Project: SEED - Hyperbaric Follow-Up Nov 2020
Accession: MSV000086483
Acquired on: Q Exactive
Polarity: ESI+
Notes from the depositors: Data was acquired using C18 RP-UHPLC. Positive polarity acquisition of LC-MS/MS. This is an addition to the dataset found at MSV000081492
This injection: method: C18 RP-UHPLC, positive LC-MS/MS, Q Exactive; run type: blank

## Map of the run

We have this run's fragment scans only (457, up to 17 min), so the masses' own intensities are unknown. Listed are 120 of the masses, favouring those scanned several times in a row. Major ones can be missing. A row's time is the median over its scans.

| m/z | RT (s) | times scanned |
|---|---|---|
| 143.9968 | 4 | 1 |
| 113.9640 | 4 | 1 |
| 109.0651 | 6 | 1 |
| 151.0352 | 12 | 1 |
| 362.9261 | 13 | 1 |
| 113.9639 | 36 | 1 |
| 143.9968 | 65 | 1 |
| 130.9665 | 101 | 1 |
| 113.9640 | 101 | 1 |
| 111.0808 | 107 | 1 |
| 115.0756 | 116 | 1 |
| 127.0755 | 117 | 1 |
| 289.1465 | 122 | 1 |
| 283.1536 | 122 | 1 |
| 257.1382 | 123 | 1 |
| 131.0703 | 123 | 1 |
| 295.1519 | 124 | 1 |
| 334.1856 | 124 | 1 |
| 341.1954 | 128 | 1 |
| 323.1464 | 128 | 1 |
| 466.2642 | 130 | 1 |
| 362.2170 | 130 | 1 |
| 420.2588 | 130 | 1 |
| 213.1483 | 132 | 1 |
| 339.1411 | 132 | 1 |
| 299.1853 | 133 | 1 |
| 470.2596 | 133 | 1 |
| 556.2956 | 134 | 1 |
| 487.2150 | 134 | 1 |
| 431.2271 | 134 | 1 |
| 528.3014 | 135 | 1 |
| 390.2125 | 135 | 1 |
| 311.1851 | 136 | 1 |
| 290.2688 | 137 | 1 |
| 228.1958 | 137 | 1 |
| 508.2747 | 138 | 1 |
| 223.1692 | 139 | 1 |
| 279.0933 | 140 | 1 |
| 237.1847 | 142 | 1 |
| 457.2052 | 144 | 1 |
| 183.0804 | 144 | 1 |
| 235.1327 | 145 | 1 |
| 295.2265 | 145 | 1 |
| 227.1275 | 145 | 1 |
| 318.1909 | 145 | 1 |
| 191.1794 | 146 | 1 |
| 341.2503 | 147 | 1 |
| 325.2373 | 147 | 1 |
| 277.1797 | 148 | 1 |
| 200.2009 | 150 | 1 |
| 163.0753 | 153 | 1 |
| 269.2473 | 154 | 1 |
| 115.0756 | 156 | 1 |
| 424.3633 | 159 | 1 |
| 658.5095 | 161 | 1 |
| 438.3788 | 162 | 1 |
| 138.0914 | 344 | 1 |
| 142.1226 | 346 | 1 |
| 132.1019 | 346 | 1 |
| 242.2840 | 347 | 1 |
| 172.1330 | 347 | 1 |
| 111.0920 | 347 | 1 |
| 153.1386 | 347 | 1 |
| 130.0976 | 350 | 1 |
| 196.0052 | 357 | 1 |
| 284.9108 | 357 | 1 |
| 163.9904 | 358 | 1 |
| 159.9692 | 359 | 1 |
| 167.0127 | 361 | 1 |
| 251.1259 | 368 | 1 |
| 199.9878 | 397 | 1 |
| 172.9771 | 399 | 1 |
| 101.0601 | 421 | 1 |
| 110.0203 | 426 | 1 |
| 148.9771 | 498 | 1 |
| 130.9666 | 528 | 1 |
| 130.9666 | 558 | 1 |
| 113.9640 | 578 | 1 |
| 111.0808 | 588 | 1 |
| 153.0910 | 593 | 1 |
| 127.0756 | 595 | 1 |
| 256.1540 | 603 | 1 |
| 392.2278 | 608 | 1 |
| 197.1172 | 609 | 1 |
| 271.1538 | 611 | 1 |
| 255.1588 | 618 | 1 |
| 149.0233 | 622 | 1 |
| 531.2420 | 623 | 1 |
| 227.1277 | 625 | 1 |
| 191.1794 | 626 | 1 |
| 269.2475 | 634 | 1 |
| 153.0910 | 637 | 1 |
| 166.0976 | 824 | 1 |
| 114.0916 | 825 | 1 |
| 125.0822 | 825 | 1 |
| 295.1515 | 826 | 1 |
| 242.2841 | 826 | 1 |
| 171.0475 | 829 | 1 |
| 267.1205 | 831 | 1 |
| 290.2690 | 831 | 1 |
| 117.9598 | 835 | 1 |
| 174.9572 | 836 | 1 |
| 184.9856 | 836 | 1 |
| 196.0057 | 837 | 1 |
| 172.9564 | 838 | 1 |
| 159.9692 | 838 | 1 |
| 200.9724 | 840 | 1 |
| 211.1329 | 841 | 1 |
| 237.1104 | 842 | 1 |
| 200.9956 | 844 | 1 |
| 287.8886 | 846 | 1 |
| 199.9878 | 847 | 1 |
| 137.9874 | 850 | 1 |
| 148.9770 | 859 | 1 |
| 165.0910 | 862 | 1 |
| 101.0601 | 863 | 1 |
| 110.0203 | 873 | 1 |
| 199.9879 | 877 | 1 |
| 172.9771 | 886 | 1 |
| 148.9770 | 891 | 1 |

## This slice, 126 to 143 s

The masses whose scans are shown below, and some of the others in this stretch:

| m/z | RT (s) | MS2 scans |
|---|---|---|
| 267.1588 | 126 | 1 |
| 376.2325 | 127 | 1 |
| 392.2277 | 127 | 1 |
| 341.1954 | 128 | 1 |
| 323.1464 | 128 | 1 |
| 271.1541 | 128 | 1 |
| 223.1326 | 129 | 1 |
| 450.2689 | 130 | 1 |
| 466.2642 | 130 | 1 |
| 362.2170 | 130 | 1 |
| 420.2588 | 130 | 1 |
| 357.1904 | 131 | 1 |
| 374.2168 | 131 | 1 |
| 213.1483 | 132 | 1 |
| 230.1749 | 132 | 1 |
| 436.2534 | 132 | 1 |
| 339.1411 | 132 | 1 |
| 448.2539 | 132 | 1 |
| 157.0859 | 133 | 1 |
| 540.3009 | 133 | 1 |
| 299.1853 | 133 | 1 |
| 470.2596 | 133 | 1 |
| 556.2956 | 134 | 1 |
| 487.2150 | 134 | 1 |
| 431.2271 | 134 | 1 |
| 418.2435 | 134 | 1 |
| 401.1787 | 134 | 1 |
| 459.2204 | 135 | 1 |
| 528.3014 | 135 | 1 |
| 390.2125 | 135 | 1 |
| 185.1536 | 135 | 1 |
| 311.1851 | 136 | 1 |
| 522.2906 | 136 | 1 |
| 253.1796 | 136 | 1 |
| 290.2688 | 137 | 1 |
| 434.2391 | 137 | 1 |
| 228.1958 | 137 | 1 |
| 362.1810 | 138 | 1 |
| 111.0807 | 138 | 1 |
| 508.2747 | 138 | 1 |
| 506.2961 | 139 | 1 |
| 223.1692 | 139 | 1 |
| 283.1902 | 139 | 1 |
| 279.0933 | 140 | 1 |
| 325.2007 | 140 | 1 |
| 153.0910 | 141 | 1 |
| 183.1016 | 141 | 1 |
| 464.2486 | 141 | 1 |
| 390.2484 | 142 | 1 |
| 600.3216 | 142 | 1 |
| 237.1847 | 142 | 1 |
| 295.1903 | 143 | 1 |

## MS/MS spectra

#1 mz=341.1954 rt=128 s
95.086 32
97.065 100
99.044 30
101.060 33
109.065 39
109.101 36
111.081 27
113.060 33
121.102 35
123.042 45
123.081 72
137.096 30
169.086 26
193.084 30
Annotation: Ion formula probably C18H29O6+. (p = 0.80).
Annotated peaks:
169.086 C9H13O3+
137.096 C9H13O+
123.081 C8H11O+
121.102 C9H13+
113.060 C6H9O2+
111.081 C7H11O+
109.101 C8H13+
109.065 C7H9O+
101.060 C5H9O2+
99.044 C5H7O2+
97.065 C6H9O+
95.086 C7H11+

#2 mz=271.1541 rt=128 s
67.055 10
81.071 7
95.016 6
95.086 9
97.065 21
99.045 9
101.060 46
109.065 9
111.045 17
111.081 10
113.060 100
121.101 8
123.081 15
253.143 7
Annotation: Ion formula probably C14H23O5+. (p = 0.86).
Annotated peaks:
253.143 C14H21O4+ loss of H2O
123.081 C8H11O+
121.101 C9H13+
113.060 C6H9O2+
111.081 C7H11O+
111.045 C6H7O2+
109.065 C7H9O+
101.060 C5H9O2+
99.045 C5H7O2+
97.065 C6H9O+
95.086 C7H11+
81.071 C6H9+
67.055 C5H7+

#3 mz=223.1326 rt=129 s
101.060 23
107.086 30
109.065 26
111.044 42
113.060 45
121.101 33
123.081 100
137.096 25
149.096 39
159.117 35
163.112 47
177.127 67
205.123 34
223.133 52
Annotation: Ion formula C13H19O3+; adduct and structure open. (p = 1.00).
Annotated peaks:
223.133 C13H19O3+ precursor
205.123 C13H17O2+ loss of H2O
177.127 C12H17O+ loss of CH2O2
163.112 C11H15O+ loss of C2H4O2
159.117 C12H15+ loss of CH2O2 + H2O
149.096 C10H13O+ loss of C3H6O2
137.096 C9H13O+ loss of C4H6O2
123.081 C8H11O+
121.101 C9H13+
113.060 C6H9O2+
111.044 C6H7O2+
109.065 C7H9O+
107.086 C8H11+
101.060 C5H9O2+

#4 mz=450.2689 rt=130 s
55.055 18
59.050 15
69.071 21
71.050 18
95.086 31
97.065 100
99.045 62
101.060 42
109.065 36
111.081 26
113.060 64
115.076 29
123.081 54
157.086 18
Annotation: Likely formula C21H36O9 ([M+NH4]+, ion C21H40NO9+). (p = 0.97).
Annotated peaks:
157.086 C8H13O3+
123.081 C8H11O+
115.076 C6H11O2+
113.060 C6H9O2+
111.081 C7H11O+
109.065 C7H9O+
101.060 C5H9O2+
99.045 C5H7O2+
97.065 C6H9O+
95.086 C7H11+
71.050 C4H7O+
69.071 C5H9+
59.050 C3H7O+
55.055 C4H7+

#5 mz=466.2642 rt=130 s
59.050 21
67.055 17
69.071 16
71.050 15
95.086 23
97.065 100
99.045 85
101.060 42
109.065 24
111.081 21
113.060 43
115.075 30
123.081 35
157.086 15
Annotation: Likely formula C21H36O10 ([M+NH4]+, ion C21H40NO10+). (p = 0.89).
Annotated peaks:
157.086 C8H13O3+
123.081 C8H11O+
115.075 C6H11O2+
113.060 C6H9O2+
111.081 C7H11O+
109.065 C7H9O+
101.060 C5H9O2+
99.045 C5H7O2+
97.065 C6H9O+
95.086 C7H11+
71.050 C4H7O+
69.071 C5H9+
67.055 C5H7+
59.050 C3H7O+

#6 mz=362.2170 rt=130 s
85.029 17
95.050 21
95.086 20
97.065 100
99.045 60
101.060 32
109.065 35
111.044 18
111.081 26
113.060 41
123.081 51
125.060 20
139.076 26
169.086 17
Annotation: Likely formula C17H28O7 ([M+NH4]+, ion C17H32NO7+). (p = 0.85).
Annotated peaks:
169.086 C9H13O3+
139.076 C8H11O2+
125.060 C7H9O2+
123.081 C8H11O+
113.060 C6H9O2+
111.081 C7H11O+
111.044 C6H7O2+
109.065 C7H9O+
101.060 C5H9O2+
99.045 C5H7O2+
97.065 C6H9O+
95.086 C7H11+
95.050 C6H7O+
85.029 C4H5O2+

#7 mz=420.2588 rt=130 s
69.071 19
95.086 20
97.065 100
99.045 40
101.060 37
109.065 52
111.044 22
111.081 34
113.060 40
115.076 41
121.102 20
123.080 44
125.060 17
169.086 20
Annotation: Likely formula C20H34O8 ([M+NH4]+, ion C20H38NO8+). (p = 0.92).
Annotated peaks:
169.086 C9H13O3+
125.060 C7H9O2+
123.080 C8H11O+
121.102 C9H13+
115.076 C6H11O2+
113.060 C6H9O2+
111.081 C7H11O+
111.044 C6H7O2+
109.065 C7H9O+
101.060 C5H9O2+
99.045 C5H7O2+
97.065 C6H9O+
95.086 C7H11+
69.071 C5H9+

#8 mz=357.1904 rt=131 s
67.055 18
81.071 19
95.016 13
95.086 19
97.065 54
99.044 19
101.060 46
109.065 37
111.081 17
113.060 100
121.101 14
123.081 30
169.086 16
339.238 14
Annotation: Ion formula probably C18H29O7+. This ion alone may not settle the call. (p = 0.68).
Annotated peaks:
169.086 C9H13O3+
123.081 C8H11O+
121.101 C9H13+
113.060 C6H9O2+
111.081 C7H11O+
109.065 C7H9O+
101.060 C5H9O2+
99.044 C5H7O2+
97.065 C6H9O+
95.086 C7H11+
81.071 C6H9+
67.055 C5H7+

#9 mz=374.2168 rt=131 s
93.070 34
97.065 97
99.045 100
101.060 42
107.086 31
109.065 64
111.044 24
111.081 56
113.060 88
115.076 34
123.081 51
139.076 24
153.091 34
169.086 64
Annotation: Likely formula C18H28O7 ([M+NH4]+, ion C18H32NO7+). (p = 0.74).
Annotated peaks:
169.086 C9H13O3+
153.091 C9H13O2+
139.076 C8H11O2+
123.081 C8H11O+
115.076 C6H11O2+
113.060 C6H9O2+
111.081 C7H11O+
111.044 C6H7O2+
109.065 C7H9O+
107.086 C8H11+
101.060 C5H9O2+
99.045 C5H7O2+
97.065 C6H9O+
93.070 C7H9+

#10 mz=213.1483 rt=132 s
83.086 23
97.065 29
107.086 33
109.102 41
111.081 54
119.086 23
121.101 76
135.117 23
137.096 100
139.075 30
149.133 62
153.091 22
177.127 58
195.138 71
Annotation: Ion formula C12H21O3+; adduct and structure open. (p = 1.00).
Annotated peaks:
195.138 C12H19O2+ loss of H2O
177.127 C12H17O+ loss of 2 H2O
153.091 C9H13O2+ loss of C3H8O
149.133 C11H17+ loss of CH2O2 + H2O
139.075 C8H11O2+ loss of C4H10O
137.096 C9H13O+ loss of C3H8O2
135.117 C10H15+ loss of C2H6O3
121.101 C9H13+ loss of C3H8O3
119.086 C9H11+
111.081 C7H11O+
109.102 C8H13+
107.086 C8H11+
97.065 C6H9O+
83.086 C6H11+

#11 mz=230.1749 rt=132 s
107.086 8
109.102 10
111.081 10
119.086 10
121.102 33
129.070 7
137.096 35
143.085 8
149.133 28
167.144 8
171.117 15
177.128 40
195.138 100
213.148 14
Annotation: Likely formula C12H20O3 ([M+NH4]+, ion C12H24NO3+). (p = 0.94). Likely class: Lactones.
Annotated peaks:
213.148 C12H21O3+ loss of NH3
195.138 C12H19O2+ loss of H2O + NH3
177.128 C12H17O+ loss of 2 H2O + NH3
167.144 C11H19O+ loss of CH5NO2
149.133 C11H17+
137.096 C9H13O+
121.102 C9H13+
119.086 C9H11+
111.081 C7H11O+
109.102 C8H13+
107.086 C8H11+

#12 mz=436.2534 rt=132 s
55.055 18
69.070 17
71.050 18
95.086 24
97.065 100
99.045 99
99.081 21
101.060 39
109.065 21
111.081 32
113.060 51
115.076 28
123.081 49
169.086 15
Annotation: Likely formula C20H34O9 ([M+NH4]+, ion C20H38NO9+). (p = 0.85).
Annotated peaks:
169.086 C9H13O3+
123.081 C8H11O+
115.076 C6H11O2+
113.060 C6H9O2+
111.081 C7H11O+
109.065 C7H9O+
101.060 C5H9O2+
99.081 C6H11O+
99.045 C5H7O2+
97.065 C6H9O+
95.086 C7H11+
71.050 C4H7O+
69.070 C5H9+
55.055 C4H7+

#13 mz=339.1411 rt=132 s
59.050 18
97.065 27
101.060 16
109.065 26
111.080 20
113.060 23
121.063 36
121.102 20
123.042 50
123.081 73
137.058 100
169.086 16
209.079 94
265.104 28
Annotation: Ion formula probably C15H24NaO7+. (p = 0.66).
Annotated peaks:
209.079 C9H14NaO4+
169.086 C9H13O3+
137.058 C6H10NaO2+
123.081 C8H11O+
123.042 C5H8NaO2+
121.102 C9H13+
121.063 C6H10NaO+
113.060 C6H9O2+
111.080 C7H11O+
109.065 C7H9O+
101.060 C5H9O2+
97.065 C6H9O+
59.050 C3H7O+

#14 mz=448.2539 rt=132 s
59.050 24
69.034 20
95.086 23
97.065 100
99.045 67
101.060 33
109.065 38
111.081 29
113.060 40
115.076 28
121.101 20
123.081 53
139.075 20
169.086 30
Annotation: Ion formula probably C21H38NO9+. This ion alone may not settle the call. (p = 0.88).
Annotated peaks:
169.086 C9H13O3+
139.075 C8H11O2+
123.081 C8H11O+
121.101 C9H13+
115.076 C6H11O2+
113.060 C6H9O2+
111.081 C7H11O+
109.065 C7H9O+
101.060 C5H9O2+
99.045 C5H7O2+
97.065 C6H9O+
95.086 C7H11+
69.034 C4H5O+
59.050 C3H7O+

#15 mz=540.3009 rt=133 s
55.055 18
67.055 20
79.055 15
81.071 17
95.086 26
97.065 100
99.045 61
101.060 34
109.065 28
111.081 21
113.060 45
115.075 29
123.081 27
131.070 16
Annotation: Low-mass fragments fit 131.070 C6H11O3+, 123.081 C8H11O+, 115.075 C6H11O2+, 113.060 C6H9O2+, 111.081 C7H11O+, 109.065 C7H9O+, 101.060 C5H9O2+, 99.045 C5H7O2+, 97.065 C6H9O+, 95.086 C7H11+, 81.071 C6H9+. Formula candidates: C28H48NO5P2+ 0.50; C24H46NO12+ 0.31.

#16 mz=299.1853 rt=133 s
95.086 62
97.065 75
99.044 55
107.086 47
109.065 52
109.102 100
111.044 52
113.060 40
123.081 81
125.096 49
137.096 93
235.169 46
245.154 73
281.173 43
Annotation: Ion formula C16H27O5+; adduct and structure open. (p = 0.99).
Annotated peaks:
245.154 C16H21O2+ loss of 3 H2O
137.096 C9H13O+
125.096 C8H13O+
123.081 C8H11O+
113.060 C6H9O2+
111.044 C6H7O2+
109.102 C8H13+
109.065 C7H9O+
107.086 C8H11+
99.044 C5H7O2+
97.065 C6H9O+
95.086 C7H11+

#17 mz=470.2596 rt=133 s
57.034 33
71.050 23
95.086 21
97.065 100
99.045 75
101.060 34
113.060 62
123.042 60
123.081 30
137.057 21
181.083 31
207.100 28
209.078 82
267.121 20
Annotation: Likely formula C20H36O11 ([M+NH4]+, ion C20H40NO11+). (p = 0.82).
Annotated peaks:
123.081 C8H11O+
113.060 C6H9O2+
101.060 C5H9O2+
99.045 C5H7O2+
97.065 C6H9O+
95.086 C7H11+
71.050 C4H7O+
57.034 C3H5O+

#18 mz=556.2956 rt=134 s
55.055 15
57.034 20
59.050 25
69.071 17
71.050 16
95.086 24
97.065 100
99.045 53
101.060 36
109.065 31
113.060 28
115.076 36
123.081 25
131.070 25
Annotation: Low-mass fragments fit 131.070 C6H11O3+, 123.081 C8H11O+, 115.076 C6H11O2+, 113.060 C6H9O2+, 109.065 C7H9O+, 101.060 C5H9O2+, 99.045 C5H7O2+, 97.065 C6H9O+, 95.086 C7H11+, 69.071 C5H9+. Formula candidates: C24H46NO13+ 0.27.

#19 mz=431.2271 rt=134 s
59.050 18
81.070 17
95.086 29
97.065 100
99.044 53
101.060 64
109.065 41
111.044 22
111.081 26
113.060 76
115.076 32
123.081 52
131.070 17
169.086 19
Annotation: Elutes with scan 5, and the two masses fit one molecule, C21H36O10, as [M+NH4]+ there and [M+H-H2O]+ here. The ion is then C21H35O9+.
Annotated peaks:
169.086 C9H13O3+
131.070 C6H11O3+
123.081 C8H11O+
115.076 C6H11O2+
113.060 C6H9O2+
111.081 C7H11O+
111.044 C6H7O2+
109.065 C7H9O+
101.060 C5H9O2+
99.044 C5H7O2+
97.065 C6H9O+
95.086 C7H11+
81.070 C6H9+
59.050 C3H7O+

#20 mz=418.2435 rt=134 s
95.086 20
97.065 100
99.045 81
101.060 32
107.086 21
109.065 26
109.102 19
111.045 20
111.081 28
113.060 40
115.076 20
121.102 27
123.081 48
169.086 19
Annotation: Ion formula probably C20H36NO8+. (p = 0.80).
Annotated peaks:
169.086 C9H13O3+
123.081 C8H11O+
121.102 C9H13+
115.076 C6H11O2+
113.060 C6H9O2+
111.081 C7H11O+
111.045 C6H7O2+
109.102 C8H13+
109.065 C7H9O+
107.086 C8H11+
101.060 C5H9O2+
99.045 C5H7O2+
97.065 C6H9O+
95.086 C7H11+

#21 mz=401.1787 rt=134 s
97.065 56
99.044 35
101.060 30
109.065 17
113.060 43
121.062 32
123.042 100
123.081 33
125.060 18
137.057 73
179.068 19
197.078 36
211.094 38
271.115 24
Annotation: Ion formula probably C17H30NaO9+. (p = 0.61).
Annotated peaks:
271.115 C11H20NaO6+
211.094 C9H16NaO4+
197.078 C8H14NaO4+
179.068 C8H12NaO3+
137.057 C6H10NaO2+
125.060 C7H9O2+
123.081 C8H11O+
123.042 C5H8NaO2+
121.062 C6H10NaO+
113.060 C6H9O2+
109.065 C7H9O+
101.060 C5H9O2+
99.044 C5H7O2+
97.065 C6H9O+

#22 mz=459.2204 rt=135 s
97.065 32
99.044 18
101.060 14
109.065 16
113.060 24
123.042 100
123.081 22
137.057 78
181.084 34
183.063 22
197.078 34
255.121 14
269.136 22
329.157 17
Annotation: Low-mass fragments fit 123.081 C8H11O+, 113.060 C6H9O2+, 109.065 C7H9O+, 101.060 C5H9O2+, 99.044 C5H7O2+, 97.065 C6H9O+.

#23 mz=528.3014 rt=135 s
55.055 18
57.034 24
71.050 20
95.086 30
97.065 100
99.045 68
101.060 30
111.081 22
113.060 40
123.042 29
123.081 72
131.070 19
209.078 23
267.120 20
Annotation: Low-mass fragments fit 131.070 C6H11O3+, 123.081 C8H11O+, 113.060 C6H9O2+, 111.081 C7H11O+, 101.060 C5H9O2+, 99.045 C5H7O2+, 97.065 C6H9O+, 95.086 C7H11+.

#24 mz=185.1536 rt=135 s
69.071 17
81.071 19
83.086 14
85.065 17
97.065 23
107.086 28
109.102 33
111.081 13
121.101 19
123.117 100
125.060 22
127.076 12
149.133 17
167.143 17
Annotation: Likely formula C11H20O2 ([M+H]+, ion C11H21O2+). (p = 0.91).
Annotated peaks:
167.143 C11H19O+ loss of H2O
149.133 C11H17+ loss of 2 H2O
127.076 C7H11O2+ loss of C4H10
123.117 C9H15+ loss of C2H6O2
121.101 C9H13+
111.081 C7H11O+ loss of C4H10O
109.102 C8H13+ loss of C3H8O2
107.086 C8H11+
97.065 C6H9O+ loss of C5H12O
85.065 C5H9O+
83.086 C6H11+
81.071 C6H9+
69.071 C5H9+

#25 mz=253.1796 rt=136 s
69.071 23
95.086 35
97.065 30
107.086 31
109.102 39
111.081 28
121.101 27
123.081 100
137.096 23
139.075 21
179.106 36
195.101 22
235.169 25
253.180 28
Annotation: Ion formula C15H25O3+; adduct and structure open. (p = 1.00).
Annotated peaks:
253.180 C15H25O3+ precursor
235.169 C15H23O2+ loss of H2O
195.101 C11H15O3+ loss of C4H10
179.106 C11H15O2+ loss of C4H10O
139.075 C8H11O2+
137.096 C9H13O+
123.081 C8H11O+
121.101 C9H13+
111.081 C7H11O+
109.102 C8H13+
107.086 C8H11+
97.065 C6H9O+
95.086 C7H11+
69.071 C5H9+

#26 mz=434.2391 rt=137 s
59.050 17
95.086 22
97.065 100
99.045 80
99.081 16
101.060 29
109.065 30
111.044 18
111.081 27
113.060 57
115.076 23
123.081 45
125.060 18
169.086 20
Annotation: Ion formula probably C20H36NO9+. (p = 0.62).
Annotated peaks:
169.086 C9H13O3+
125.060 C7H9O2+
123.081 C8H11O+
115.076 C6H11O2+
113.060 C6H9O2+
111.081 C7H11O+
111.044 C6H7O2+
109.065 C7H9O+
101.060 C5H9O2+
99.081 C6H11O+
99.045 C5H7O2+
97.065 C6H9O+
95.086 C7H11+
59.050 C3H7O+

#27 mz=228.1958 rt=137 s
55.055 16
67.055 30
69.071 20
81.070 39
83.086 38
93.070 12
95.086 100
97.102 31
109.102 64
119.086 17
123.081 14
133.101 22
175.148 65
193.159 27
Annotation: Ion formula C13H26NO2+; adduct and structure open. (p = 1.00). Likely class: Fatty Acyls.
Annotated peaks:
193.159 C13H21O+ loss of H2O + NH3
175.148 C13H19+ loss of 2 H2O + NH3
133.101 C10H13+
123.081 C8H11O+
119.086 C9H11+
109.102 C8H13+
97.102 C7H13+
95.086 C7H11+
93.070 C7H9+
83.086 C6H11+
81.070 C6H9+
69.071 C5H9+
67.055 C5H7+
55.055 C4H7+

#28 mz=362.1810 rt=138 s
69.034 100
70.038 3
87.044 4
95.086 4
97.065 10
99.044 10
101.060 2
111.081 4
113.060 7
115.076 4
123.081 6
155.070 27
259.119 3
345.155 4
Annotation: Likely formula C16H24O8 ([M+NH4]+, ion C16H28NO8+). (p = 0.97).
Annotated peaks:
155.070 C8H11O3+
123.081 C8H11O+
113.060 C6H9O2+
99.044 C5H7O2+
97.065 C6H9O+
87.044 C4H7O2+
69.034 C4H5O+

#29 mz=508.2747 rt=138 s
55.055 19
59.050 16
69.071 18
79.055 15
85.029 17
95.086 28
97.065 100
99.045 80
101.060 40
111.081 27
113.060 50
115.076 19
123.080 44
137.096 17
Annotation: Ion formula probably C23H42NO11+. (p = 0.56).
Annotated peaks:
137.096 C9H13O+
123.080 C8H11O+
115.076 C6H11O2+
113.060 C6H9O2+
111.081 C7H11O+
101.060 C5H9O2+
99.045 C5H7O2+
97.065 C6H9O+
95.086 C7H11+
85.029 C4H5O2+
79.055 C6H7+
69.071 C5H9+
59.050 C3H7O+
55.055 C4H7+

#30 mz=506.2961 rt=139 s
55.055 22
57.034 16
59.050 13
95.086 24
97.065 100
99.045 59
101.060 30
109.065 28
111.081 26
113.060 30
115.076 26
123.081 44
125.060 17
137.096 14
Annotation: Ion formula probably C24H44NO10+. This spectrum alone may not be enough to confirm it. (p = 0.66).
Annotated peaks:
137.096 C9H13O+
125.060 C7H9O2+
123.081 C8H11O+
115.076 C6H11O2+
113.060 C6H9O2+
111.081 C7H11O+
109.065 C7H9O+
101.060 C5H9O2+
99.045 C5H7O2+
97.065 C6H9O+
95.086 C7H11+
59.050 C3H7O+
57.034 C3H5O+
55.055 C4H7+

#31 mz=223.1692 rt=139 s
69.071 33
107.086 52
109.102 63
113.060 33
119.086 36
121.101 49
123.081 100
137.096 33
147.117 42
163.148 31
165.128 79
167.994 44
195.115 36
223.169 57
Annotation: Ion formula C14H23O2+; adduct and structure open. (p = 1.00).
Annotated peaks:
223.169 C14H23O2+ precursor
165.128 C11H17O+ loss of C3H6O
163.148 C12H19+ loss of C2H4O2
147.117 C11H15+ loss of C3H8O2
137.096 C9H13O+ loss of C5H10O
123.081 C8H11O+
121.101 C9H13+
119.086 C9H11+
113.060 C6H9O2+
109.102 C8H13+
107.086 C8H11+
69.071 C5H9+

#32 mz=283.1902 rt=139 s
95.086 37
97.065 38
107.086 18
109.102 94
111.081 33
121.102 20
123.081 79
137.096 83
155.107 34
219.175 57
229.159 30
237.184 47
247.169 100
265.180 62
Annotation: Ion formula C16H27O4+; adduct and structure open. (p = 0.99).
Annotated peaks:
265.180 C16H25O3+ loss of H2O
247.169 C16H23O2+ loss of 2 H2O
229.159 C16H21O+ loss of 3 H2O
219.175 C15H23O+ loss of CH2O2 + H2O
155.107 C9H15O2+
137.096 C9H13O+
123.081 C8H11O+
121.102 C9H13+
111.081 C7H11O+
109.102 C8H13+
107.086 C8H11+
97.065 C6H9O+
95.086 C7H11+

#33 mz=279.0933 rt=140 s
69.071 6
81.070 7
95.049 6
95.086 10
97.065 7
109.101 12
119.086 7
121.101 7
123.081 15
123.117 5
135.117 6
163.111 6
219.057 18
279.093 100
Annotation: Ion formula probably C18H16OP+. This spectrum alone may not be enough to confirm it.

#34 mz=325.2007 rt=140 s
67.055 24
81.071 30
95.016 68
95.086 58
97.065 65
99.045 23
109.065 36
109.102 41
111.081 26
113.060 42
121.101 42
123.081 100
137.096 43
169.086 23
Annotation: Ion formula probably C18H29O5+. (p = 0.76).
Annotated peaks:
169.086 C9H13O3+
137.096 C9H13O+
123.081 C8H11O+
121.101 C9H13+
113.060 C6H9O2+
111.081 C7H11O+
109.102 C8H13+
109.065 C7H9O+
99.045 C5H7O2+
97.065 C6H9O+
95.086 C7H11+
81.071 C6H9+
67.055 C5H7+

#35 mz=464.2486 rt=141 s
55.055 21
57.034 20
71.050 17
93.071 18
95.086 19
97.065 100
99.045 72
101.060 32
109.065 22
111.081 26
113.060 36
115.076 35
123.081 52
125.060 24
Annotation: Formula candidates: C21H38NO10+ 0.58. The first would be C21H34O10 as [M+NH4]+. Assuming C21H38NO10+: fragments: 125.060 C7H9O2+, 123.081 C8H11O+, 115.076 C6H11O2+, 113.060 C6H9O2+, 111.081 C7H11O+, 109.065 C7H9O+, 101.060 C5H9O2+, 99.045 C5H7O2+, 97.065 C6H9O+, 95.086 C7H11+, 93.071 C7H9+, 71.050 C4H7O+, 57.034 C3H5O+, 55.055 C4H7+.

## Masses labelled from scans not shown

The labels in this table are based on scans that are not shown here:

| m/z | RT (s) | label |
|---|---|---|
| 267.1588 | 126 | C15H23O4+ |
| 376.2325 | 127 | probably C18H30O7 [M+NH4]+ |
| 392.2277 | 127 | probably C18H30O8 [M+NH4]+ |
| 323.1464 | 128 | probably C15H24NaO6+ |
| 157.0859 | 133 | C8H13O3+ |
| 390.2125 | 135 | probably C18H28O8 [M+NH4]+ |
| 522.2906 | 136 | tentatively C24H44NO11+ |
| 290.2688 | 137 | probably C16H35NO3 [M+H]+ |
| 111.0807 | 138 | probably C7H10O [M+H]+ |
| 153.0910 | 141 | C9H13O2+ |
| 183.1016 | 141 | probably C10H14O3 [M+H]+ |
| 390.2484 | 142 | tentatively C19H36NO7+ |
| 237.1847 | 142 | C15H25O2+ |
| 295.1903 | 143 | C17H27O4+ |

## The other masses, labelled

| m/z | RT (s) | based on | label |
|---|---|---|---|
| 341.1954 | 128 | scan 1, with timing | probably [M+H-H2O]+ of the molecule that gives 376.2325 (C18H30O7) |
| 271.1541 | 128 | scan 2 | tentatively C14H23O5+ |
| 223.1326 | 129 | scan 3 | C13H19O3+ |
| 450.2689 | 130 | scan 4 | probably C21H36O9 [M+NH4]+ |
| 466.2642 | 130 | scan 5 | probably C21H36O10 [M+NH4]+ |
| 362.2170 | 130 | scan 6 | probably C17H28O7 [M+NH4]+ |
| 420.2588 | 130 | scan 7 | probably C20H34O8 [M+NH4]+ |
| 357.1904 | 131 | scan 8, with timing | probably [M+H-H2O]+ of the molecule that gives 392.2277 (C18H30O8) |
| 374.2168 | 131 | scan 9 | probably C18H28O7 [M+NH4]+ |
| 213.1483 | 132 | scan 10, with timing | probably [M+H]+ of the molecule that gives 230.1749 (C12H20O3) |
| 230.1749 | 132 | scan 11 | probably C12H20O3 [M+NH4]+ |
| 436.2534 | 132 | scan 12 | probably C20H34O9 [M+NH4]+ |
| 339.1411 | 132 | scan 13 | tentatively C15H24NaO7+ |
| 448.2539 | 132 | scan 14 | tentatively C21H38NO9+ |
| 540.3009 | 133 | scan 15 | unlabelled |
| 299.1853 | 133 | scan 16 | C16H27O5+ |
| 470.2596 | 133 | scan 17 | probably C20H36O11 [M+NH4]+ |
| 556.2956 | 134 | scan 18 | unlabelled |
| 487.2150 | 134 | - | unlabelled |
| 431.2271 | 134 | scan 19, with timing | probably [M+H-H2O]+ of the molecule that gives 466.2642 (C21H36O10) |
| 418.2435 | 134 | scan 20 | tentatively C20H36NO8+ |
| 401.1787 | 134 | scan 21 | tentatively C17H30NaO9+ |
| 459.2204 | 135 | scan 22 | unlabelled |
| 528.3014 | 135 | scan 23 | unlabelled |
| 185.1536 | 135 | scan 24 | probably C11H20O2 [M+H]+ |
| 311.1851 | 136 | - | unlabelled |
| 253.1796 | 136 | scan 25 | C15H25O3+ |
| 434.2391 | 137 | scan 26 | tentatively C20H36NO9+ |
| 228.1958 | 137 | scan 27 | C13H26NO2+ |
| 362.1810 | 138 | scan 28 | probably C16H24O8 [M+NH4]+ |
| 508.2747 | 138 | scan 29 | tentatively C23H42NO11+ |
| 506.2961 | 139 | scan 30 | tentatively C24H44NO10+ |
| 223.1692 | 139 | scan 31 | C14H23O2+ |
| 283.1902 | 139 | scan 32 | C16H27O4+ |
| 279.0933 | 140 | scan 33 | tentatively C18H16OP+ |
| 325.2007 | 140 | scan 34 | tentatively C18H29O5+ |
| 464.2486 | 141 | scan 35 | unlabelled |
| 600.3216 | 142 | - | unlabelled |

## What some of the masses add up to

- At 127 s, 2 masses probably come from one molecule, C18H30O7: 376.2325 [M+NH4]+ and 341.1954 [M+H-H2O]+.
- At 127 s, 2 masses probably come from one molecule, C18H30O8: 392.2277 [M+NH4]+ and 357.1904 [M+H-H2O]+.
- At 130 s, 2 masses probably come from one molecule, C21H36O10: 466.2642 [M+NH4]+ and 431.2271 [M+H-H2O]+.
- At 132 s, 2 masses probably come from one molecule, C12H20O3: 230.1749 [M+NH4]+ and 213.1483 [M+H]+.